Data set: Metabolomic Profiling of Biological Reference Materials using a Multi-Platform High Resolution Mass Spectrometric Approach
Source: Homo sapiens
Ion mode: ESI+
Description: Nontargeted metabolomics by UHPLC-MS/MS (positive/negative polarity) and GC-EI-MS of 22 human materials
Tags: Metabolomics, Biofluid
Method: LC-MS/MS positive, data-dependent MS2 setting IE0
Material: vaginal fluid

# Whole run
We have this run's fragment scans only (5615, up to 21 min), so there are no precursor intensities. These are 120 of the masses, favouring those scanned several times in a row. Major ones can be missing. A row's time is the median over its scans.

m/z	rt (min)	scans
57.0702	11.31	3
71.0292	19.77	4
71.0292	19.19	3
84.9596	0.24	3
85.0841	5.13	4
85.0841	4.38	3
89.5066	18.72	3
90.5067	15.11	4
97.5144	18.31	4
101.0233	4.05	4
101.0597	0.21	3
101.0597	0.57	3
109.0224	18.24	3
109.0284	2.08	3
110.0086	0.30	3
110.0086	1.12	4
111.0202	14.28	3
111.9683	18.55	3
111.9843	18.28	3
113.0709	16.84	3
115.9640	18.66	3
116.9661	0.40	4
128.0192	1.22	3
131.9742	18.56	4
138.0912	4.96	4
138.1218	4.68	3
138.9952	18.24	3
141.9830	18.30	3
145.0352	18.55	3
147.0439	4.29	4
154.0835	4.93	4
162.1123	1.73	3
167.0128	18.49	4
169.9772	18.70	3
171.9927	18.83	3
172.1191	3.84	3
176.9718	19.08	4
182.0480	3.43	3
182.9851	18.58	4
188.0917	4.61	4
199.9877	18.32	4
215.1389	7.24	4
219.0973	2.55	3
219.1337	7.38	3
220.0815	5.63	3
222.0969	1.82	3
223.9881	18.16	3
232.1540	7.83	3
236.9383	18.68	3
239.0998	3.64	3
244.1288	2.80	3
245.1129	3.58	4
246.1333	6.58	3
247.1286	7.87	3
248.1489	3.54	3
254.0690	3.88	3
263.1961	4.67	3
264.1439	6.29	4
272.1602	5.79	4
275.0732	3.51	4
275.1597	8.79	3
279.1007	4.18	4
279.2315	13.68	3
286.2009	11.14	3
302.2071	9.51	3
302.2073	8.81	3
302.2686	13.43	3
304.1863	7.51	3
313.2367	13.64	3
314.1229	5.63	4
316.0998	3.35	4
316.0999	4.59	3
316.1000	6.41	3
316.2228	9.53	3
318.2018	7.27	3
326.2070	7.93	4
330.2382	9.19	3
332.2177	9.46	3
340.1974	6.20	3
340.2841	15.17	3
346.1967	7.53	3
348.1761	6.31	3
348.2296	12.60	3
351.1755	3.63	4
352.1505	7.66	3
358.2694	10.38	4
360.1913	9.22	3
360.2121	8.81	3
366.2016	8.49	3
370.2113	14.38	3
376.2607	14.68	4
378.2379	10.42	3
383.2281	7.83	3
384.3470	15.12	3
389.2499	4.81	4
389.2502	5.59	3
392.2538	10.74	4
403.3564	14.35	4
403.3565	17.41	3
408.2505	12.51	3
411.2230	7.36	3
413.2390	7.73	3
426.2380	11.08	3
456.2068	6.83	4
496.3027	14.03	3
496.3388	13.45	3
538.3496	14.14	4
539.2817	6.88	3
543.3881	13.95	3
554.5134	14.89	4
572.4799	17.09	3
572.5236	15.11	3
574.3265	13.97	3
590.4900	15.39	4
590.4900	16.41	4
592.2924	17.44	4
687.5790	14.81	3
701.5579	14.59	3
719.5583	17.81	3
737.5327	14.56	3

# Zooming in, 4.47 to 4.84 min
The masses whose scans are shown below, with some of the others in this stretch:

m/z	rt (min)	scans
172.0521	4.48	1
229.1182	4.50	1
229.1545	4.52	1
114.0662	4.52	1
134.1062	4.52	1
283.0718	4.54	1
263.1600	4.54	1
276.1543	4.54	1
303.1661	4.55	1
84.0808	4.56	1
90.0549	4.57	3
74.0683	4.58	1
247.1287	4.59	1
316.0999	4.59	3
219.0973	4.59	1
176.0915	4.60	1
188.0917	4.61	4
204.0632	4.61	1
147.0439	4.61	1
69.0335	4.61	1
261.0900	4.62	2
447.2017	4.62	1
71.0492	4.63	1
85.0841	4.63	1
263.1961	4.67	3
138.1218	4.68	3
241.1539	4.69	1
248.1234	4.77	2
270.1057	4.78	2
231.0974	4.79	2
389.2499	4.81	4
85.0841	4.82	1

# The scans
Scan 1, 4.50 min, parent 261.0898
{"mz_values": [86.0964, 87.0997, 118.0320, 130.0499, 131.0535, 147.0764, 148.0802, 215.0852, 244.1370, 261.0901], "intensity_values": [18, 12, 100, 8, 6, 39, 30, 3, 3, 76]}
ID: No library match. Candidate ion formulas, none certain: C10H17N2O4S+, score 0.84. Top candidate: [M+H]+ of C10H16N2O4S. Under C10H17N2O4S+: fragment formulas: 147.0764 C5H11N2O3+, 130.0499 C5H8NO3+, 118.0320 C4H8NOS+, 86.0964 C5H12N+.

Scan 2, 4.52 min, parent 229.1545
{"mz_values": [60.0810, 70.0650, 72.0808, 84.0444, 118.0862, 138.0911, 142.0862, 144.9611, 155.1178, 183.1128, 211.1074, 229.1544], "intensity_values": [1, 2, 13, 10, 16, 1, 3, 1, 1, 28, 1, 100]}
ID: Likely formula C11H20N2O3 ([M+H]+, ion C11H21N2O3+). Estimated probability 0.76.
Peak assignments:
- m/z 229.1544 C11H21N2O3+ precursor
- m/z 183.1128 C9H15N2O2+
- m/z 155.1178 C8H15N2O+
- m/z 142.0862 C7H12NO2+
- m/z 118.0862 C5H12NO2+
- m/z 84.0444 C4H6NO+
- m/z 72.0808 C4H10N+
- m/z 70.0650 C4H8N+

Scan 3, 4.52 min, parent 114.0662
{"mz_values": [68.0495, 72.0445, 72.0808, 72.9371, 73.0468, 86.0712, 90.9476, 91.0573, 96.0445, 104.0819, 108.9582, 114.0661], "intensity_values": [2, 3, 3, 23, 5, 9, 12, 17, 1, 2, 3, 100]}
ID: Ion formula C4H8N3O+; adduct and structure open. A better scan would help confirm this.

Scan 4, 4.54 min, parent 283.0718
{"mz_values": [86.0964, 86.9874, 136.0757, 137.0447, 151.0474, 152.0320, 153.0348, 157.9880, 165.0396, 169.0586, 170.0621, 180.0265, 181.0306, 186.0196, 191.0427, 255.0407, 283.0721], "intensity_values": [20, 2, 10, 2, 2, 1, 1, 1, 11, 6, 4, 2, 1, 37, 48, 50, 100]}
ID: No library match. No formula scored well. Mass differences fit C2H4 to 255.0407.

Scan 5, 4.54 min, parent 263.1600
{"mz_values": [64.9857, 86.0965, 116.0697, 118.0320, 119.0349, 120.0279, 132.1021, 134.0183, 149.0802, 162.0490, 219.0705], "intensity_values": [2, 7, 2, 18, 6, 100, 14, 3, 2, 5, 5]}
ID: Ion formula probably C11H23N2O5+. Another ion of the same compound would help confirm this.

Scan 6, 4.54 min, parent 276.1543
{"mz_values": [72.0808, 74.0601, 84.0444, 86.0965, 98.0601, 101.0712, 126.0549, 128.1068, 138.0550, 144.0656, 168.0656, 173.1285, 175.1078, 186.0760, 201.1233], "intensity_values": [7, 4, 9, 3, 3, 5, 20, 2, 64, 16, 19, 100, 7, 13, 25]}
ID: Likely formula C11H21N3O5 ([M+H]+, ion C11H22N3O5+). Estimated probability 0.97.
Peak assignments:
- m/z 201.1233 C9H17N2O3+
- m/z 186.0760 C8H12NO4+
- m/z 175.1078 C7H15N2O3+
- m/z 173.1285 C8H17N2O2+
- m/z 168.0656 C8H10NO3+
- m/z 144.0656 C6H10NO3+
- m/z 138.0550 C7H8NO2+
- m/z 126.0549 C6H8NO2+
- m/z 101.0712 C4H9N2O+
- m/z 84.0444 C4H6NO+
- m/z 74.0601 C3H8NO+
- m/z 72.0808 C4H10N+

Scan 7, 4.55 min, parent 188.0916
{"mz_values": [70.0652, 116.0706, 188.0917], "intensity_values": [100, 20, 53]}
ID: Likely formula C8H13NO4 ([M+H]+, ion C8H14NO4+). Estimated probability 0.89.
Peak assignments:
- m/z 188.0917 C8H14NO4+ precursor
- m/z 116.0706 C5H10NO2+
- m/z 70.0652 C4H8N+

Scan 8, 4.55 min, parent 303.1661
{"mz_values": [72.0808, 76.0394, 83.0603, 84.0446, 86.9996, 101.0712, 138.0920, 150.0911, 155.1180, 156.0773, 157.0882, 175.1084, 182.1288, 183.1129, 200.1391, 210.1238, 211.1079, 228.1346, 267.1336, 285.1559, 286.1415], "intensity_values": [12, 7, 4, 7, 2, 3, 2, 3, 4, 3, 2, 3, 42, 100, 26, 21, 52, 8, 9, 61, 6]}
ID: Likely formula C12H22N4O5 ([M+H]+, ion C12H23N4O5+). Estimated probability 0.99.
Peak assignments:
- m/z 285.1559 C12H21N4O4+
- m/z 228.1346 C10H18N3O3+
- m/z 211.1079 C10H15N2O3+
- m/z 210.1238 C10H16N3O2+
- m/z 200.1391 C9H18N3O2+
- m/z 183.1129 C9H15N2O2+
- m/z 182.1288 C9H16N3O+
- m/z 84.0446 C4H6NO+
- m/z 76.0394 C2H6NO2+
- m/z 72.0808 C4H10N+
Candidates for C12H22N4O5 [M+H]+, with the chance of each:
- Gln-Val-Gly, CC(C)C(NC(=O)C(N)CCC(N)=O)C(=O)NCC(=O)O: 0.12
- other: 0.88

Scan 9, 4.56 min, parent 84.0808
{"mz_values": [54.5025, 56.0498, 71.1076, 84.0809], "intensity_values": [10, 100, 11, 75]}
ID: Ion formula C5H10N+; adduct and structure open. A better scan would help confirm this. Estimated probability 0.97.
Peak assignments:
- m/z 84.0809 C5H10N+ precursor
- m/z 56.0498 C3H6N+

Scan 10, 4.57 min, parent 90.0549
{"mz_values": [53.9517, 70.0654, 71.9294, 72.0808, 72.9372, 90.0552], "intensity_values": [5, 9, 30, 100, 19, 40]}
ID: Ion formula probably C3H8NO2+. May be an in-source fragment. Some main peaks are unassigned, so the spectrum may be mixed.

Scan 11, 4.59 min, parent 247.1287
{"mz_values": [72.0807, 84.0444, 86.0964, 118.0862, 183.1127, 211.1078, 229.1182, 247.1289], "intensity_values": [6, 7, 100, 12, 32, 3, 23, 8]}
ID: Likely formula C10H18N2O5 ([M+H]+, ion C10H19N2O5+). Estimated probability 1.00.
Peak assignments:
- m/z 247.1289 C10H19N2O5+ precursor
- m/z 229.1182 C10H17N2O4+
- m/z 183.1127 C9H15N2O2+
- m/z 118.0862 C5H12NO2+
- m/z 86.0964 C5H12N+
- m/z 84.0444 C4H6NO+
- m/z 72.0807 C4H10N+
Candidates for C10H18N2O5 [M+H]+, with the chance of each:
- Ile-Asp, CCC(C)C(N)C(=O)NC(CC(=O)O)C(=O)O: 0.14
- Leu-Asp, CC(C)CC(N)C(=O)NC(CC(=O)O)C(=O)O: 0.12
- Asp-Ile, CCC(C)C(NC(=O)C(N)CC(=O)O)C(=O)O: 0.03
- other: 0.71

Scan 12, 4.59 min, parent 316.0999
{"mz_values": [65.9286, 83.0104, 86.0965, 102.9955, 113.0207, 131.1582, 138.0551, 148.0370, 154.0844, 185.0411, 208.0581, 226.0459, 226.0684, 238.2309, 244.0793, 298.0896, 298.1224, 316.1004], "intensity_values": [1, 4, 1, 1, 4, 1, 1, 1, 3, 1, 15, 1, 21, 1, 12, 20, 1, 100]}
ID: [M+Na]+ of C11H19NO8. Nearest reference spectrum N-Acetylmuramic Acid, O(C(C)C(=O)O)C1C(O)C(CO)OC(O)C1NC(C)=O; the fit is partial, so an isomer is as likely.
Peak assignments:
- m/z 316.1004 C11H19NNaO8+ precursor
- m/z 298.0896 C11H17NNaO7+
- m/z 244.0793 C8H15NNaO6+
- m/z 226.0684 C8H13NNaO5+
- m/z 208.0581 C8H11NNaO4+
- m/z 148.0370 C6H7NNaO2+
- m/z 138.0551 C7H8NO2+
- m/z 113.0207 C3H6NaO3+
- m/z 83.0104 C2H4NaO2+

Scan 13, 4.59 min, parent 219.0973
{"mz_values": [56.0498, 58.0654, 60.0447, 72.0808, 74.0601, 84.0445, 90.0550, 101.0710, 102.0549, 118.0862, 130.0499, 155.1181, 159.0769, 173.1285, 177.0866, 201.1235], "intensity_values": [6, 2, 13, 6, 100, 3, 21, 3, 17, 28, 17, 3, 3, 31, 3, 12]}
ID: Likely formula C8H14N2O5 ([M+H]+, ion C8H15N2O5+). Estimated probability 1.00.
Peak assignments:
- m/z 130.0499 C5H8NO3+
- m/z 118.0862 C5H12NO2+
- m/z 102.0549 C4H8NO2+
- m/z 90.0550 C3H8NO2+
- m/z 74.0601 C3H8NO+
- m/z 72.0808 C4H10N+
- m/z 60.0447 C2H6NO+
- m/z 56.0498 C3H6N+

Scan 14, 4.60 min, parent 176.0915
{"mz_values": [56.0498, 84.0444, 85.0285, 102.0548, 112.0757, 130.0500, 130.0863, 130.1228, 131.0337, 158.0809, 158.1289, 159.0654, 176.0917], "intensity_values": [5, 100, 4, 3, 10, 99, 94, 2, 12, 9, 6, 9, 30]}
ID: Likely Poly(gamma-ethyl L-glutamate), CCOC(=O)CCC(N)C(=O)O (C7H13NO4, [M+H]+). Estimated probability 0.76.
Peak assignments:
- m/z 176.0917 C7H14NO4+ precursor
- m/z 159.0654 C7H11O4+
- m/z 158.0809 C7H12NO3+
- m/z 131.0337 C5H7O4+
- m/z 130.0863 C6H12NO2+
- m/z 130.0500 C5H8NO3+
- m/z 112.0757 C6H10NO+
- m/z 84.0444 C4H6NO+
- m/z 56.0498 C3H6N+
Candidates for C7H13NO4 [M+H]+, with the chance of each:
- Poly(gamma-ethyl L-glutamate), CCOC(=O)CCC(N)C(=O)O: 0.76
- other: 0.24

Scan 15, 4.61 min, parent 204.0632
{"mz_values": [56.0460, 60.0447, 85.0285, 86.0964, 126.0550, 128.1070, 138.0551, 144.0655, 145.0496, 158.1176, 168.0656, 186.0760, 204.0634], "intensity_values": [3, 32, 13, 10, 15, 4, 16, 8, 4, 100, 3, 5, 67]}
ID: Ion formula probably C9H11NNaO3+. A better scan would help confirm this.

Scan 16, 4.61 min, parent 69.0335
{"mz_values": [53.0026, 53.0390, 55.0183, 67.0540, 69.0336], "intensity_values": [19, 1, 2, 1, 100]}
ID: Likely formula C4H4O ([M+H]+, ion C4H5O+). Estimated probability 0.79.
Peak assignments:
- m/z 69.0336 C4H5O+ precursor
- m/z 55.0183 C3H3O+
- m/z 53.0026 C3HO+
Candidates, with the chance of each:
- Methacrylic acid, C=C(C)C(=O)O as [M+H-H2O]+: 0.13
- cyclobutadienol, OC1=CC=C1 as [M+H]+: 0.04
- other: 0.83

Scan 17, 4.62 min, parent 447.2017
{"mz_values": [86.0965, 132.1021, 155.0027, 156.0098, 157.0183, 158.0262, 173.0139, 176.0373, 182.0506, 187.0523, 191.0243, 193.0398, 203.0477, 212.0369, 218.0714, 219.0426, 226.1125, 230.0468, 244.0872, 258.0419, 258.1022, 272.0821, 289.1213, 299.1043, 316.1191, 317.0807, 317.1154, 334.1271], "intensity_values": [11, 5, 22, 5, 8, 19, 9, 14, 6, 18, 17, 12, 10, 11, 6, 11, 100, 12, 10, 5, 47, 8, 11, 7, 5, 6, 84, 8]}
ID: Reads as iron adduct ion (FeC18H37N3O6+). Estimated probability 0.61.

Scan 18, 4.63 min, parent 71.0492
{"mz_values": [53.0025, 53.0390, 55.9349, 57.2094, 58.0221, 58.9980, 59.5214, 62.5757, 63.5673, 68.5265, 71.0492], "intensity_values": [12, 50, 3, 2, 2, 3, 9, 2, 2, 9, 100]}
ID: Likely formula C4H6O ([M+H]+, ion C4H7O+). Estimated probability 0.87.
Peak assignments:
- m/z 71.0492 C4H7O+ precursor
- m/z 53.0390 C4H5+
Candidates for C4H6O [M+H]+, with the chance of each:
- Methyl vinyl ketone, C=CC(C)=O: 0.12
- Methacrolein, C=C(C)C=O: 0.06
- other: 0.82

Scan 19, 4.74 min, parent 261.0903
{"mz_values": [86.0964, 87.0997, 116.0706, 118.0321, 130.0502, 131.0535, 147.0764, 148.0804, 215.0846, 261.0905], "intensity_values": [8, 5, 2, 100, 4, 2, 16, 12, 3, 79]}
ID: Ion formula probably C10H17N2O4S+. This spectrum alone may not be enough to confirm it. Estimated probability 0.60.
Peak assignments:
- m/z 261.0905 C10H17N2O4S+ precursor
- m/z 147.0764 C5H11N2O3+
- m/z 118.0321 C4H8NOS+
- m/z 86.0964 C5H12N+
Candidates for C10H16N2O4S [M+H]+, with the chance of each:
- CS(=O)(=O)CCC1NC(=O)C2CCCN2C1=O (in silico): 0.11
- other: 0.89

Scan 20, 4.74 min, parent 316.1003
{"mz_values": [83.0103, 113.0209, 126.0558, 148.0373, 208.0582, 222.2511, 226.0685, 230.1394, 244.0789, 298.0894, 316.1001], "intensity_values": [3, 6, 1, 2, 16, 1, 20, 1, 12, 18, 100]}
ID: Putatively N-Acetylmuramic Acid (C11H19NO8, [M+Na]+): CC(=O)NC1C(O)OC(CO)C(O)C1OC(C)C(=O)O.
Peak assignments:
- m/z 316.1001 C11H19NNaO8+ precursor
- m/z 298.0894 C11H17NNaO7+
- m/z 244.0789 C8H15NNaO6+
- m/z 226.0685 C8H13NNaO5+
- m/z 208.0582 C8H11NNaO4+
- m/z 148.0373 C6H7NNaO2+
- m/z 126.0558 C6H8NO2+
- m/z 113.0209 C3H6NaO3+
- m/z 83.0103 C2H4NaO2+

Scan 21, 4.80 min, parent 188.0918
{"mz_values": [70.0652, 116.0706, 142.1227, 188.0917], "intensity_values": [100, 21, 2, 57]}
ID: Likely formula C8H13NO4 ([M+H]+, ion C8H14NO4+). Estimated probability 0.78.
Peak assignments:
- m/z 188.0917 C8H14NO4+ precursor
- m/z 116.0706 C5H10NO2+
- m/z 70.0652 C4H8N+
Candidates for C8H13NO4 [M+H]+, with the chance of each:
- 2-[(2S)-pyrrolidine-2-carbonyl]oxypropanoic acid, CC(OC(=O)C1CCCN1)C(=O)O: 0.14
- other: 0.86

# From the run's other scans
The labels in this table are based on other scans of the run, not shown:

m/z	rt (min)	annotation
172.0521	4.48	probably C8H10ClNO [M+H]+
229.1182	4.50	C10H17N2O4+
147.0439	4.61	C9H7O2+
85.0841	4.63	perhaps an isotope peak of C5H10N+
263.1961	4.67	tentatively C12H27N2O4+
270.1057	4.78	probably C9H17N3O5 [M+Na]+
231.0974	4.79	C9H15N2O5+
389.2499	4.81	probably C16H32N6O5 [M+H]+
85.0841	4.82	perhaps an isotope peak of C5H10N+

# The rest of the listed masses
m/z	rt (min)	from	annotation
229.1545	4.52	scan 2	probably C11H20N2O3 [M+H]+
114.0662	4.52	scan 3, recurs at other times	probably C4H8N3O+ (perhaps background, or a peak's tail)
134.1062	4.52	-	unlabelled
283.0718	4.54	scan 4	unlabelled
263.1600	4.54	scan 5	tentatively C11H23N2O5+
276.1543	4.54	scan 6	probably C11H21N3O5 [M+H]+
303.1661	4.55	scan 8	probably C12H22N4O5 [M+H]+
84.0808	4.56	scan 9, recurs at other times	probably C5H10N+ (perhaps background, or a peak's tail)
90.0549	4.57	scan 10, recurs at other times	tentatively C3H8NO2+ (the spectrum may be mixed) (perhaps background, or a peak's tail)
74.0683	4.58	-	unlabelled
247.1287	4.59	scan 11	probably C10H18N2O5 [M+H]+
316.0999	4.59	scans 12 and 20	putatively N-Acetylmuramic Acid, C11H19NO8 [M+Na]+
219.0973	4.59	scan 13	probably C8H14N2O5 [M+H]+
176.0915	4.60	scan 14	likely Poly(gamma-ethyl L-glutamate), C7H13NO4 [M+H]+
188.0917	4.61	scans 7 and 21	probably C8H13NO4 [M+H]+
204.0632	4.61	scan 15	tentatively C9H11NNaO3+
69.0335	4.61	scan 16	probably C4H4O [M+H]+
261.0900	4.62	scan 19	tentatively C10H17N2O4S+
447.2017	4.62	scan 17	probably an iron adduct ion
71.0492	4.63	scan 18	probably C4H6O [M+H]+
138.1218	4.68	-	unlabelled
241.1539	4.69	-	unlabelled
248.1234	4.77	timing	probably [M+H]+ of the molecule that gives 270.1057 (C9H17N3O5)

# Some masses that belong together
- At 4.78 min, 2 masses probably come from one molecule, C9H17N3O5: 270.1057 [M+Na]+ and 248.1234 [M+H]+.